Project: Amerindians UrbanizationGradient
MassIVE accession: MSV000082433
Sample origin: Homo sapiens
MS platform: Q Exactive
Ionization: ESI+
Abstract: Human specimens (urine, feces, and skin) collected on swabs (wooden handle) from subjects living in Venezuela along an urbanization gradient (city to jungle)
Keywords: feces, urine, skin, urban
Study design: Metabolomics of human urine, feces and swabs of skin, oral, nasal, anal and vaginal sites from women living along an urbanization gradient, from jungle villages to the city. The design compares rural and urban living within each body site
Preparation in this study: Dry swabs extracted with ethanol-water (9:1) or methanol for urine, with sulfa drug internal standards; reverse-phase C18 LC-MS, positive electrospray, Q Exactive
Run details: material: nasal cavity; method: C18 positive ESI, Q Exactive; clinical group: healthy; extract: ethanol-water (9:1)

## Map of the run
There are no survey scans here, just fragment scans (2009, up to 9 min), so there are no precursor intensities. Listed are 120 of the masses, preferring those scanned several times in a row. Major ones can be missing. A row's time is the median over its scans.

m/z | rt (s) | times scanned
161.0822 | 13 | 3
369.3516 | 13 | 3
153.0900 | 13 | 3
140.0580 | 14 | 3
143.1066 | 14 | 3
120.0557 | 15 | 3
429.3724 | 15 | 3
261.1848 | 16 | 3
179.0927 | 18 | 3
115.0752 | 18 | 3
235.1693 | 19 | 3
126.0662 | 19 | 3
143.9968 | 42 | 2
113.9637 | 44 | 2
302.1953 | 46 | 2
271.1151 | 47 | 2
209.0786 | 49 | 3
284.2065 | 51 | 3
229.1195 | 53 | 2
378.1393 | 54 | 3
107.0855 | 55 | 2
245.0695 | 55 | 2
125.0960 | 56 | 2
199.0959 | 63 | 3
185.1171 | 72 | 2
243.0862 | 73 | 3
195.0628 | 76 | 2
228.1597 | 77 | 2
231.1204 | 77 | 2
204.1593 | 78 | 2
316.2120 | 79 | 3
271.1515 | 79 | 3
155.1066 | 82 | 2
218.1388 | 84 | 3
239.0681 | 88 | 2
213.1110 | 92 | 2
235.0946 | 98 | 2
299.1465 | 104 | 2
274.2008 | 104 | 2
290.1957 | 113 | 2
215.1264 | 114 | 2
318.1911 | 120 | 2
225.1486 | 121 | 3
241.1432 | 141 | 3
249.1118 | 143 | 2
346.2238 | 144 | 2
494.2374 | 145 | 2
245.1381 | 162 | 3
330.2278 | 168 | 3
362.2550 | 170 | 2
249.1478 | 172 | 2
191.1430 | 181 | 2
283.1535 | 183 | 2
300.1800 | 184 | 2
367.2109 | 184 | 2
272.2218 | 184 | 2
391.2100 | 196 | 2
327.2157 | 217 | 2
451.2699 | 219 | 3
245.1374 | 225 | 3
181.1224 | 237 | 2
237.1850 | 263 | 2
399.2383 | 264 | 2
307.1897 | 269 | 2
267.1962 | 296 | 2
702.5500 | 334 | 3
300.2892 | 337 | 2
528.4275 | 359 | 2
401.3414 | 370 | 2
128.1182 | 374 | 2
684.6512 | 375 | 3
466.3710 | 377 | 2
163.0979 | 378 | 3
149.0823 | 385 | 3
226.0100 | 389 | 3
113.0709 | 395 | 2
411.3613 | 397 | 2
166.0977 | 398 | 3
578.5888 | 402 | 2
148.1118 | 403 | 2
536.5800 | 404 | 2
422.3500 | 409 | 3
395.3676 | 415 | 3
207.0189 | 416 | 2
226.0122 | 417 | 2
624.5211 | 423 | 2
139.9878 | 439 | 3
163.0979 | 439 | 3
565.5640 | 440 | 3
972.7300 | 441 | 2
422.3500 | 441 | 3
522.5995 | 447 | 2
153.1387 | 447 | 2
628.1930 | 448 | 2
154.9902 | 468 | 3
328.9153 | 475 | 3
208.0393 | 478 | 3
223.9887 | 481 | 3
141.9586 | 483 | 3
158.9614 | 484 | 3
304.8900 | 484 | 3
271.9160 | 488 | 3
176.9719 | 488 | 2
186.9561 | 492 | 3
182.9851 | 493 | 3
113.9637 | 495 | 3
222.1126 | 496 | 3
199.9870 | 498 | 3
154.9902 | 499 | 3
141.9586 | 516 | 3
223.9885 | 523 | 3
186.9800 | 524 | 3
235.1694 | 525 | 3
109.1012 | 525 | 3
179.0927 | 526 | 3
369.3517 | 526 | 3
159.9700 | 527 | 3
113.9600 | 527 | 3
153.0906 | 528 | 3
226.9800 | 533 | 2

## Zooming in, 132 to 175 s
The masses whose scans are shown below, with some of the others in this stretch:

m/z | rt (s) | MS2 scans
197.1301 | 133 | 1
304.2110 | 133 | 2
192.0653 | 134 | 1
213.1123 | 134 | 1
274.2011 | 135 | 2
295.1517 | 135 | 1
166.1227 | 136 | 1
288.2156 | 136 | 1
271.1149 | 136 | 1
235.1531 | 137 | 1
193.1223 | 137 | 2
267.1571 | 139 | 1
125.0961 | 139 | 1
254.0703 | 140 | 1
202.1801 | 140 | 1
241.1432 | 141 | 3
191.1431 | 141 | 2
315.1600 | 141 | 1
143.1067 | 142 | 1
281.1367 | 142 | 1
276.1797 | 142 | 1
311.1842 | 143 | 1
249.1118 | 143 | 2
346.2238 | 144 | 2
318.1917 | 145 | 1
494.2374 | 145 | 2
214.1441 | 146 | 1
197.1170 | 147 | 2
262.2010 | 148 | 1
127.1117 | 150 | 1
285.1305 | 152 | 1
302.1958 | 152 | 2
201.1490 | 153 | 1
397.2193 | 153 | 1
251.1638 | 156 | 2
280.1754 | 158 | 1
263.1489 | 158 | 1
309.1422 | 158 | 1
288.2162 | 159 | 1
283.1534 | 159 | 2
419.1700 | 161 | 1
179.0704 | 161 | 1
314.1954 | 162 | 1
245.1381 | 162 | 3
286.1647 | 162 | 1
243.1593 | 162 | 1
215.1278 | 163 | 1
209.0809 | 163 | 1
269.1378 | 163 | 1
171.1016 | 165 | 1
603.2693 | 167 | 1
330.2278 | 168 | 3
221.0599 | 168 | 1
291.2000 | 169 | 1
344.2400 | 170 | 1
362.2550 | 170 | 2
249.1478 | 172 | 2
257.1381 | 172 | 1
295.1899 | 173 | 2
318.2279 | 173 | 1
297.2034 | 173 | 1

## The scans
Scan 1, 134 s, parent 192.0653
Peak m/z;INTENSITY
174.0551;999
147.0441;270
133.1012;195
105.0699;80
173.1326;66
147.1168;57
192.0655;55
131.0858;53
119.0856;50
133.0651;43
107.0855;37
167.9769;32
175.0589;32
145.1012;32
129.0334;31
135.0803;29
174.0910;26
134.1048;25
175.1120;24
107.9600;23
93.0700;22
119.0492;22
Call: Ion C10H10NO3+, likely [M+H]+ of C10H9NO3; structure open. Likely class: Isoindoles and derivatives.
Peak assignments: 105.0699 C8H9+; 133.0651 C9H9O+; 147.0441 C9H7O2+; 174.0551 C10H8NO2+; 192.0655 C10H10NO3+ (precursor)
Possible structures for C10H9NO3 [M+H]+ (probability): 0.38 2-(2-hydroxyethyl)isoindole-1,3-dione, O=C1c2ccccc2C(=O)N1CCO; 0.15 3-(2-hydroxyethylimino)-2-benzofuran-1-one, O=C1OC(=NCCO)c2ccccc21; 0.47 not listed

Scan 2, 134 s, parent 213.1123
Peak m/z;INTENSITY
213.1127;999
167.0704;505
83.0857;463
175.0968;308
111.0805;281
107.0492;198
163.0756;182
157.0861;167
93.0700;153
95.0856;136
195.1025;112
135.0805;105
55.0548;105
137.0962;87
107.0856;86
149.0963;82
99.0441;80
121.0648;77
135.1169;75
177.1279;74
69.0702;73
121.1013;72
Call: Composition C11H17O4+; not identified further.
Peak assignments: 55.0548 C4H7+; 69.0702 C5H9+; 83.0857 C6H11+; 93.0700 C7H9+; 95.0856 C7H11+; 99.0441 C5H7O2+; 107.0492 C7H7O+; 107.0856 C8H11+; 111.0805 C7H11O+; 121.0648 C8H9O+; 135.0805 C9H11O+; 135.1169 C10H15+; 137.0962 C9H13O+; 149.0963 C10H13O+; 157.0861 C8H13O3+; 163.0756 C10H11O2+; 167.0704 C9H11O3+; 175.0968 C8H15O4+; 195.1025 C11H15O3+; 213.1127 C11H17O4+ (precursor)

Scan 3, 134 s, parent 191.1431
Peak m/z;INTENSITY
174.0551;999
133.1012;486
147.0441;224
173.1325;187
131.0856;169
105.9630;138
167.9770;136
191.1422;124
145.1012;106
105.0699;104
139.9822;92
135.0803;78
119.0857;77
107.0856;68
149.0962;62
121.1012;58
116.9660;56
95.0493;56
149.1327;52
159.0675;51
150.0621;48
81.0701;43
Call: Composition C13H19O+; not identified further. Some main peaks are unassigned, so the spectrum may be mixed.

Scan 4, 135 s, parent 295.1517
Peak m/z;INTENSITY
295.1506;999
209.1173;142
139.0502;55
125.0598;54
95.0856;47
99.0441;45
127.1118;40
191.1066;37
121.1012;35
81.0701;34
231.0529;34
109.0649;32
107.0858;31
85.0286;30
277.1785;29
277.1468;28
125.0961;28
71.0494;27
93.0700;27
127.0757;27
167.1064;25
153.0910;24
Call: Ion C14H24NaO5+, likely [M+Na]+ of C14H24O5; structure open. This scan alone may not settle the call.
Peak assignments: 71.0494 C4H7O+; 81.0701 C6H9+; 85.0286 C4H5O2+; 93.0700 C7H9+; 95.0856 C7H11+; 99.0441 C5H7O2+; 107.0858 C8H11+; 109.0649 C7H9O+; 125.0598 C7H9O2+; 127.0757 C7H11O2+; 127.1118 C8H15O+; 153.0910 C9H13O2+; 167.1064 C10H15O2+; 191.1066 C12H15O2+; 209.1173 C12H17O3+; 295.1506 C14H24NaO5+ (precursor)

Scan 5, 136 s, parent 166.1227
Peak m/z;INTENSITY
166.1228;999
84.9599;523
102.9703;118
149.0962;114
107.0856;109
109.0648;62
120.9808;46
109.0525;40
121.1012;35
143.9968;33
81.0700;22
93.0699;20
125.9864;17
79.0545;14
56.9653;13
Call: Composition C10H16NO+; not identified further.

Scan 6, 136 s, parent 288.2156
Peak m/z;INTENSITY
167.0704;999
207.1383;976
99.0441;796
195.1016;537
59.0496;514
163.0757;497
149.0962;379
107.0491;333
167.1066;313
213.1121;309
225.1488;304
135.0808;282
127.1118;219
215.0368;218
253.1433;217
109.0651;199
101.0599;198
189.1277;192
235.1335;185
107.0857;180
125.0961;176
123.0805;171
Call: Ion C15H30NO4+, likely [M+NH4]+ of C15H26O4; structure open. This scan alone may not settle the call.
Peak assignments: 59.0496 C3H7O+; 99.0441 C5H7O2+; 101.0599 C5H9O2+; 107.0491 C7H7O+; 107.0857 C8H11+; 109.0651 C7H9O+; 127.1118 C8H15O+; 135.0808 C9H11O+; 149.0962 C10H13O+; 189.1277 C13H17O+; 207.1383 C13H19O2+; 225.1488 C13H21O3+

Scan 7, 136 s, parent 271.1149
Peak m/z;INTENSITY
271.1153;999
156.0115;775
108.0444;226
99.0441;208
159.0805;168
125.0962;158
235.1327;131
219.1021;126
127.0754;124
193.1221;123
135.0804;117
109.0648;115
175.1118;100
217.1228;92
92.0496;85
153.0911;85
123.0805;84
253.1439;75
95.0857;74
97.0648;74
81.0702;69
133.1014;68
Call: Tentative composition C11H20NaO6+. This ion alone may not settle the call.

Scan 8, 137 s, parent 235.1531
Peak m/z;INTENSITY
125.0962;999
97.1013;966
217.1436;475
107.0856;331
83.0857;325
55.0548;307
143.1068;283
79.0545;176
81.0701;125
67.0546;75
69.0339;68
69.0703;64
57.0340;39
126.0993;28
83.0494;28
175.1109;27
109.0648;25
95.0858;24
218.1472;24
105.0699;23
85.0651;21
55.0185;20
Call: Tentatively the lipid MG 8:0;O (C11H22O5, [M+H]+).
Peak assignments: 55.0548 C4H7+; 67.0546 C5H7+; 69.0339 C4H5O+; 69.0703 C5H9+; 79.0545 C6H7+; 81.0701 C6H9+; 83.0857 C6H11+; 97.1013 C7H13+; 107.0856 C8H11+; 143.1068 C8H15O2+; 217.1436 C11H21O4+

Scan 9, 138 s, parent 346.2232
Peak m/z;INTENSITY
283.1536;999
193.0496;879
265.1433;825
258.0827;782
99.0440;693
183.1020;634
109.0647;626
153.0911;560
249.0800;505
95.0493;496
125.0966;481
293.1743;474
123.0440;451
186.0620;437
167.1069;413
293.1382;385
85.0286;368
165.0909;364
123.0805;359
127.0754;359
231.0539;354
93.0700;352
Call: Tentative composition C17H32NO6+. This scan alone may not settle the call.
Peak assignments: 85.0286 C4H5O2+; 93.0700 C7H9+; 95.0493 C6H7O+; 99.0440 C5H7O2+; 109.0647 C7H9O+; 123.0440 C7H7O2+; 127.0754 C7H11O2+; 153.0911 C9H13O2+; 165.0909 C10H13O2+; 167.1069 C10H15O2+; 183.1020 C10H15O3+; 265.1433 C15H21O4+; 283.1536 C15H23O5+; 293.1743 C17H25O4+

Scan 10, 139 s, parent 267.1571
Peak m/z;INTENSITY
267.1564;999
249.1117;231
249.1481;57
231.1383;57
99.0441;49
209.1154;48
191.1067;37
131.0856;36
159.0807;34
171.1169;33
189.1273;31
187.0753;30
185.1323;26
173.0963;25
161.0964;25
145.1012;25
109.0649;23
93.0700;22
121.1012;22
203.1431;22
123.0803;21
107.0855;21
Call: Composition C13H24NaO4+; not identified further. This ion alone may not settle the call.

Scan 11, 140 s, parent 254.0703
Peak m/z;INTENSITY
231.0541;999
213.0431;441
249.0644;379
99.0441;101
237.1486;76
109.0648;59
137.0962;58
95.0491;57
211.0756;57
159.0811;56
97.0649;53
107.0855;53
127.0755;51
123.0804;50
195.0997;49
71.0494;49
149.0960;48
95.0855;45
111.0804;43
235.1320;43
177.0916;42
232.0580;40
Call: Reads as metal adduct ion.

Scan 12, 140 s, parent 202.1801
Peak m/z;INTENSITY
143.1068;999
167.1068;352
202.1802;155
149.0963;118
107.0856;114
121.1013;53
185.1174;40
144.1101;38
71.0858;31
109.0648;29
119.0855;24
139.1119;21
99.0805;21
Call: Likely Hexanoylcholine, CCCCCC(=O)OCC[N+](C)(C)C (C11H24NO2, [M]+).
Peak assignments: 107.0856 C8H11+; 143.1068 C8H15O2+ (piece *CCOC(=O)CCCCC); 202.1802 C11H24NO2+ (precursor)
Possible structures for C11H24NO2 [M]+ (probability): 0.72 Hexanoylcholine, CCCCCC(=O)OCC[N+](C)(C)C; 0.28 not listed

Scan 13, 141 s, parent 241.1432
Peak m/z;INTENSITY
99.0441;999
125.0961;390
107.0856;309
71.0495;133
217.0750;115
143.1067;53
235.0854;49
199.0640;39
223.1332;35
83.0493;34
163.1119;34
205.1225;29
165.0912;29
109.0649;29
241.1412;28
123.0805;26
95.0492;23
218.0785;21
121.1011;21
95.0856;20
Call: Ion C13H21O4+, likely [M+H]+ of C13H20O4; structure open.
Peak assignments: 71.0495 C4H7O+; 99.0441 C5H7O2+; 107.0856 C8H11+; 143.1067 C8H15O2+; 241.1412 C13H21O4+ (precursor)
Possible structures for C13H20O4 [M+H]+ (probability): 0.13 6,6-dimethylundecane-2,5,7,10-tetrone, CC(=O)CCC(=O)C(C)(C)C(=O)CCC(C)=O (in silico); 0.08 tridecane-2,5,9,12-tetrone, CC(=O)CCC(=O)CCCC(=O)CCC(C)=O; 0.03 CC12CCC3(OO1)C(C)(C)CCC(=O)C3(C)O2; 0.76 not listed

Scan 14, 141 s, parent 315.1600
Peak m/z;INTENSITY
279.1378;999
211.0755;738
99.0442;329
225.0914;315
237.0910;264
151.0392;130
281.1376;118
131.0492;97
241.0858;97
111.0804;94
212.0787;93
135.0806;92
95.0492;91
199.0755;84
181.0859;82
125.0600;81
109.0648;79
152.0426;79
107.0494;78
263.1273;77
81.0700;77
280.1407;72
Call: Ion C19H23O4+, likely [M+H]+ of C19H22O4; structure open.
Peak assignments: 81.0700 C6H9+; 95.0492 C6H7O+; 99.0442 C5H7O2+; 107.0494 C7H7O+; 109.0648 C7H9O+; 111.0804 C7H11O+; 125.0600 C7H9O2+; 131.0492 C9H7O+; 135.0806 C9H11O+; 151.0392 C8H7O3+; 181.0859 C10H13O3+; 199.0755 C13H11O2+; 211.0755 C14H11O2+; 225.0914 C15H13O2+; 237.0910 C16H13O2+; 241.0858 C15H13O3+; 263.1273 C15H19O4+; 279.1378 C19H19O2+

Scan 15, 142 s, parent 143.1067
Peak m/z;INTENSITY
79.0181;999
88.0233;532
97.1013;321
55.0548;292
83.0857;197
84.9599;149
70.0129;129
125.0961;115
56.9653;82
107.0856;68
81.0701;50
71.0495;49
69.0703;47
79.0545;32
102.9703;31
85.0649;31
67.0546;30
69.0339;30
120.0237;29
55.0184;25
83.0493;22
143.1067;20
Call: Composition C8H15O2+; not identified further. Possibly formed in the source. Some main peaks are unassigned, so the spectrum may be mixed.

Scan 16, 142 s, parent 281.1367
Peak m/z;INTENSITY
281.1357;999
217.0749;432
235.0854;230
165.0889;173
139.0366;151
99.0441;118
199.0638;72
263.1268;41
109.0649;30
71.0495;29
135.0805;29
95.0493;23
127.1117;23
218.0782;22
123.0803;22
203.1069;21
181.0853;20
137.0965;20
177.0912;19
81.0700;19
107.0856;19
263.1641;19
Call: Tentative composition C13H22NaO5+. This ion alone may not settle the call.

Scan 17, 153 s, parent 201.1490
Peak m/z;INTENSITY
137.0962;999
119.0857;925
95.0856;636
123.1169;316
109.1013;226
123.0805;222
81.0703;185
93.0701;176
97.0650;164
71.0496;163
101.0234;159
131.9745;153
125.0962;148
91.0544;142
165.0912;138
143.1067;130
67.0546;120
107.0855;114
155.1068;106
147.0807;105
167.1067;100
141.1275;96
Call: Ion C11H21O3+, likely [M+H]+ of C11H20O3; structure open.
Peak assignments: 67.0546 C5H7+; 71.0496 C4H7O+; 81.0703 C6H9+; 91.0544 C7H7+; 93.0701 C7H9+; 95.0856 C7H11+; 97.0650 C6H9O+; 101.0234 C4H5O3+; 107.0855 C8H11+; 109.1013 C8H13+; 119.0857 C9H11+; 123.1169 C9H15+; 137.0962 C9H13O+; 141.1275 C9H17O+; 143.1067 C8H15O2+; 155.1068 C9H15O2+; 167.1067 C10H15O2+

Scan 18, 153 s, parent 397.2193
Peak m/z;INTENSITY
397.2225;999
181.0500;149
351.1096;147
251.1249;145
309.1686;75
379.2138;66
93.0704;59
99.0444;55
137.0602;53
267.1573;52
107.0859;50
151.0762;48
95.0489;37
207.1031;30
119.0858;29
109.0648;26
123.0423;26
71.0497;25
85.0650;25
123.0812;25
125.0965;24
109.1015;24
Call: Low-mass fragments fit 151.0762 C9H11O2+, 119.0858 C9H11+, 109.1015 C8H13+, 107.0859 C8H11+, 99.0444 C5H7O2+, 93.0704 C7H9+, 85.0650 C5H9O+, 71.0497 C4H7O+. No formula scored well. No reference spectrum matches.

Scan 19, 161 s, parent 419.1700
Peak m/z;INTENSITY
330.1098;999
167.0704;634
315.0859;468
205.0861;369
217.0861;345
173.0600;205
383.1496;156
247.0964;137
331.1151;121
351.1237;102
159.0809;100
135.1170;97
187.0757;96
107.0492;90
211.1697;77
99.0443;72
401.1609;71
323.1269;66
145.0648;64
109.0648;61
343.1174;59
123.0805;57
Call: Likely syringaresinol, COc1cc(C2OCC3C(c4cc(OC)c(O)c(OC)c4)OCC23)cc(OC)c1O or a close isomer (C22H26O8, [M+H]+).
Peak assignments: 99.0443 C5H7O2+; 107.0492 C7H7O+; 109.0648 C7H9O+; 135.1170 C10H15+; 145.0648 C10H9O+; 159.0809 C11H11O+; 167.0704 C9H11O3+; 173.0600 C11H9O2+; 187.0757 C12H11O2+; 205.0861 C12H13O3+; 217.0861 C13H13O3+; 247.0964 C14H15O4+; 315.0859 C17H15O6+; 323.1269 C20H19O4+; 330.1098 C18H18O6+•; 343.1174 C19H19O6+; 351.1237 C21H19O5+; 383.1496 C22H23O6+; 401.1609 C22H25O7+
Possible structures for C22H26O8 [M+H]+ (probability): 0.41 syringaresinol, COc1cc(C2OCC3C(c4cc(OC)c(O)c(OC)c4)OCC23)cc(OC)c1O; 0.59 not listed

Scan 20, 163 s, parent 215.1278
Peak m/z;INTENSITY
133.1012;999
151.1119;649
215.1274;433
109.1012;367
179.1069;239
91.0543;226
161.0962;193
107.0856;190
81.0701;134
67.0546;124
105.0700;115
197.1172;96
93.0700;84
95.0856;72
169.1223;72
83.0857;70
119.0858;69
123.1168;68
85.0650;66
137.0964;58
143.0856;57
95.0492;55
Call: Composition C11H19O4+; not identified further.
Peak assignments: 67.0546 C5H7+; 81.0701 C6H9+; 83.0857 C6H11+; 85.0650 C5H9O+; 91.0543 C7H7+; 93.0700 C7H9+; 95.0492 C6H7O+; 95.0856 C7H11+; 105.0700 C8H9+; 107.0856 C8H11+; 109.1012 C8H13+; 119.0858 C9H11+; 123.1168 C9H15+; 137.0964 C9H13O+; 143.0856 C11H11+; 151.1119 C10H15O+; 161.0962 C11H13O+; 169.1223 C10H17O2+; 179.1069 C11H15O2+; 197.1172 C11H17O3+; 215.1274 C11H19O4+ (precursor)

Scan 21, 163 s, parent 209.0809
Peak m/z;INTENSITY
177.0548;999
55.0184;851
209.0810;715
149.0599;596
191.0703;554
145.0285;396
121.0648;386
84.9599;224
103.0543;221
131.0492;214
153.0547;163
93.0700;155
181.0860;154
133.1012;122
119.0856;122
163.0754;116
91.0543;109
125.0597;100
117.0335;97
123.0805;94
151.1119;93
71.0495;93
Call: Tentative: Sinapaldehyde (C11H12O4, [M+H]+), COc1cc(C=CC=O)cc(OC)c1O, or a close isomer.
Peak assignments: 55.0184 C3H3O+; 91.0543 C7H7+; 93.0700 C7H9+; 103.0543 C8H7+; 117.0335 C8H5O+; 121.0648 C8H9O+; 131.0492 C9H7O+; 145.0285 C9H5O2+; 149.0599 C9H9O2+; 153.0547 C8H9O3+; 177.0548 C10H9O3+; 191.0703 C11H11O3+; 209.0810 C11H13O4+ (precursor)

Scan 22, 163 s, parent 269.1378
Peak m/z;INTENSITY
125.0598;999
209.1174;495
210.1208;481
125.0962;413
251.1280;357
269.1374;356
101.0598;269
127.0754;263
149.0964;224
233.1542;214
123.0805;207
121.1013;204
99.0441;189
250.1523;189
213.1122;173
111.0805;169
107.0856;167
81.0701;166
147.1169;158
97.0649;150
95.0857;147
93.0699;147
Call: Composition C14H21O5+; not identified further. This ion alone may not settle the call.
Peak assignments: 81.0701 C6H9+; 93.0699 C7H9+; 95.0857 C7H11+; 97.0649 C6H9O+; 99.0441 C5H7O2+; 101.0598 C5H9O2+; 107.0856 C8H11+; 111.0805 C7H11O+; 125.0598 C7H9O2+; 127.0754 C7H11O2+; 147.1169 C11H15+; 149.0964 C10H13O+; 209.1174 C12H17O3+; 213.1122 C11H17O4+; 251.1280 C14H19O4+; 269.1374 C14H21O5+ (precursor)

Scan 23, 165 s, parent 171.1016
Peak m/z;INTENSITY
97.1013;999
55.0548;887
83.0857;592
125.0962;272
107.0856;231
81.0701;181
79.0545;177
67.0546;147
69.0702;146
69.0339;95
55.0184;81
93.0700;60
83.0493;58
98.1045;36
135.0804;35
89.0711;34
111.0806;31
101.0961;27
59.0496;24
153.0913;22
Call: Composition C9H15O3+; not identified further.
Peak assignments: 55.0184 C3H3O+; 55.0548 C4H7+; 67.0546 C5H7+; 69.0339 C4H5O+; 69.0702 C5H9+; 79.0545 C6H7+; 81.0701 C6H9+; 83.0493 C5H7O+; 83.0857 C6H11+; 93.0700 C7H9+; 97.1013 C7H13+; 107.0856 C8H11+

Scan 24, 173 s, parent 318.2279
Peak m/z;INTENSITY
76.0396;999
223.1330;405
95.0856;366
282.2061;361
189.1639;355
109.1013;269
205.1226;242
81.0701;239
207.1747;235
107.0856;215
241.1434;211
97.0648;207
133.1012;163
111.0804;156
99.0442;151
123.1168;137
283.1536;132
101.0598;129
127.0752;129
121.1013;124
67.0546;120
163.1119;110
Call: Ion C16H32NO5+, likely [M+H]+ of C16H31NO5; structure open. Likely class: Carboxylic acids and derivatives.
Peak assignments: 67.0546 C5H7+; 76.0396 C2H6NO2+; 81.0701 C6H9+; 95.0856 C7H11+; 97.0648 C6H9O+; 99.0442 C5H7O2+; 101.0598 C5H9O2+; 107.0856 C8H11+; 109.1013 C8H13+; 111.0804 C7H11O+; 123.1168 C9H15+; 127.0752 C7H11O2+; 163.1119 C11H15O+; 189.1639 C14H21+; 205.1226 C13H17O2+; 207.1747 C14H23O+; 223.1330 C13H19O3+; 241.1434 C13H21O4+; 282.2061 C16H28NO3+

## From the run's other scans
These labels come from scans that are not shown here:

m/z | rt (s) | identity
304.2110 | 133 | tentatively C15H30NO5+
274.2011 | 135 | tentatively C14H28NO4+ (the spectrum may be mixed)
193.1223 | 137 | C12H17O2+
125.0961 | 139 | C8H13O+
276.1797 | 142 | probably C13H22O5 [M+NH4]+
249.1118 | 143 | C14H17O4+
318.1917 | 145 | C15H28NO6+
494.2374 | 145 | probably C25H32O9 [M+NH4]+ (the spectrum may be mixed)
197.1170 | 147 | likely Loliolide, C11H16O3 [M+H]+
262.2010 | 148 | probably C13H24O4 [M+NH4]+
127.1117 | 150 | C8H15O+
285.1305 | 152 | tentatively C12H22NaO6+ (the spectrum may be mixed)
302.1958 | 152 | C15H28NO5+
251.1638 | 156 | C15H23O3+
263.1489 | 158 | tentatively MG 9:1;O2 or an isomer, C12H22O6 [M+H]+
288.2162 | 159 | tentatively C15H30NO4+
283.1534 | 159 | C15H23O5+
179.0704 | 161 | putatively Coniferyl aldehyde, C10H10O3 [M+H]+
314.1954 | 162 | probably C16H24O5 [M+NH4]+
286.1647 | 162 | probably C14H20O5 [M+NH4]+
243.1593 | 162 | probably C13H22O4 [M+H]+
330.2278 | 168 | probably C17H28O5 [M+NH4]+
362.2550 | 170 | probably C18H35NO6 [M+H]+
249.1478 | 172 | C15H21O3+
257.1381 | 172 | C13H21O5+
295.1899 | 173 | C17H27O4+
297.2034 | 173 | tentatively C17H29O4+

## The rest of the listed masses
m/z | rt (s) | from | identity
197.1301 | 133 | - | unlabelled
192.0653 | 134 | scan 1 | probably C10H9NO3 [M+H]+
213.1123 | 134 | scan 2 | C11H17O4+
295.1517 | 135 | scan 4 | probably C14H24O5 [M+Na]+
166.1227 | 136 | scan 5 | probably C10H16NO+
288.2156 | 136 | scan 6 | probably C15H26O4 [M+NH4]+
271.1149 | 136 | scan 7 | tentatively C11H20NaO6+
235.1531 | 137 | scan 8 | tentatively MG 8:0;O, C11H22O5 [M+H]+
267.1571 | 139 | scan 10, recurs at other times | probably C13H24NaO4+ (perhaps background, or a peak's tail)
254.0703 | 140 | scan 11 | probably a metal adduct ion
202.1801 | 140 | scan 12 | likely Hexanoylcholine, C11H24NO2 [M]+
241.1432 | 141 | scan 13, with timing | probably [M+H-H2O]+ of the molecule that gives 276.1797 (C13H22O5)
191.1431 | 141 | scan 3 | probably C13H19O+ (the spectrum may be mixed)
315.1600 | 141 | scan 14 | probably C19H22O4 [M+H]+
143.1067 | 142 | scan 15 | probably C8H15O2+ (the spectrum may be mixed)
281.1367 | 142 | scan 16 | tentatively C13H22NaO5+
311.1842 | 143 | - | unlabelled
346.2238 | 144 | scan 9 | tentatively C17H32NO6+
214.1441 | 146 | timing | probably [M+NH4]+ of the molecule that gives 197.1170 (likely Loliolide)
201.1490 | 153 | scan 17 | probably C11H20O3 [M+H]+
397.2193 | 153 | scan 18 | unlabelled
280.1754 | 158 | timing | probably [M+NH4]+ of the molecule that gives 263.1489 (tentatively MG 9:1;O2 or an isomer)
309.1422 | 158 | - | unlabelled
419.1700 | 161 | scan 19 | likely syringaresinol or an isomer, C22H26O8 [M+H]+
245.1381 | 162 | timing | probably [M+H-H2O]+ of the molecule that gives 263.1489 (tentatively MG 9:1;O2 or an isomer)
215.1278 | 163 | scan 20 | C11H19O4+
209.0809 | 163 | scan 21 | tentatively Sinapaldehyde or an isomer, C11H12O4 [M+H]+
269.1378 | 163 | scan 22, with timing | probably [M+H]+ of the molecule that gives 286.1647 (C14H20O5)
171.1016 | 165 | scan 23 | C9H15O3+
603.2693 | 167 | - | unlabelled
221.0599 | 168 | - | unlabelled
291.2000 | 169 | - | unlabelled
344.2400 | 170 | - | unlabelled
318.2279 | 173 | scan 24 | probably C16H31NO5 [M+H]+

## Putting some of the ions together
- At 142 s, 2 masses probably come from one molecule, C13H22O5: 276.1797 [M+NH4]+ and 241.1432 [M+H-H2O]+.
- At 147 s, 2 masses probably come from one molecule, likely Loliolide (C11H16O3): 197.1170 [M+H]+ and 214.1441 [M+NH4]+.
- At 158 s, 3 masses probably come from one molecule, tentatively MG 9:1;O2 or an isomer (C12H22O6): 263.1489 [M+H]+, 280.1754 [M+NH4]+ and 245.1381 [M+H-H2O]+.
- At 162 s, 2 masses probably come from one molecule, C14H20O5: 286.1647 [M+NH4]+ and 269.1378 [M+H]+.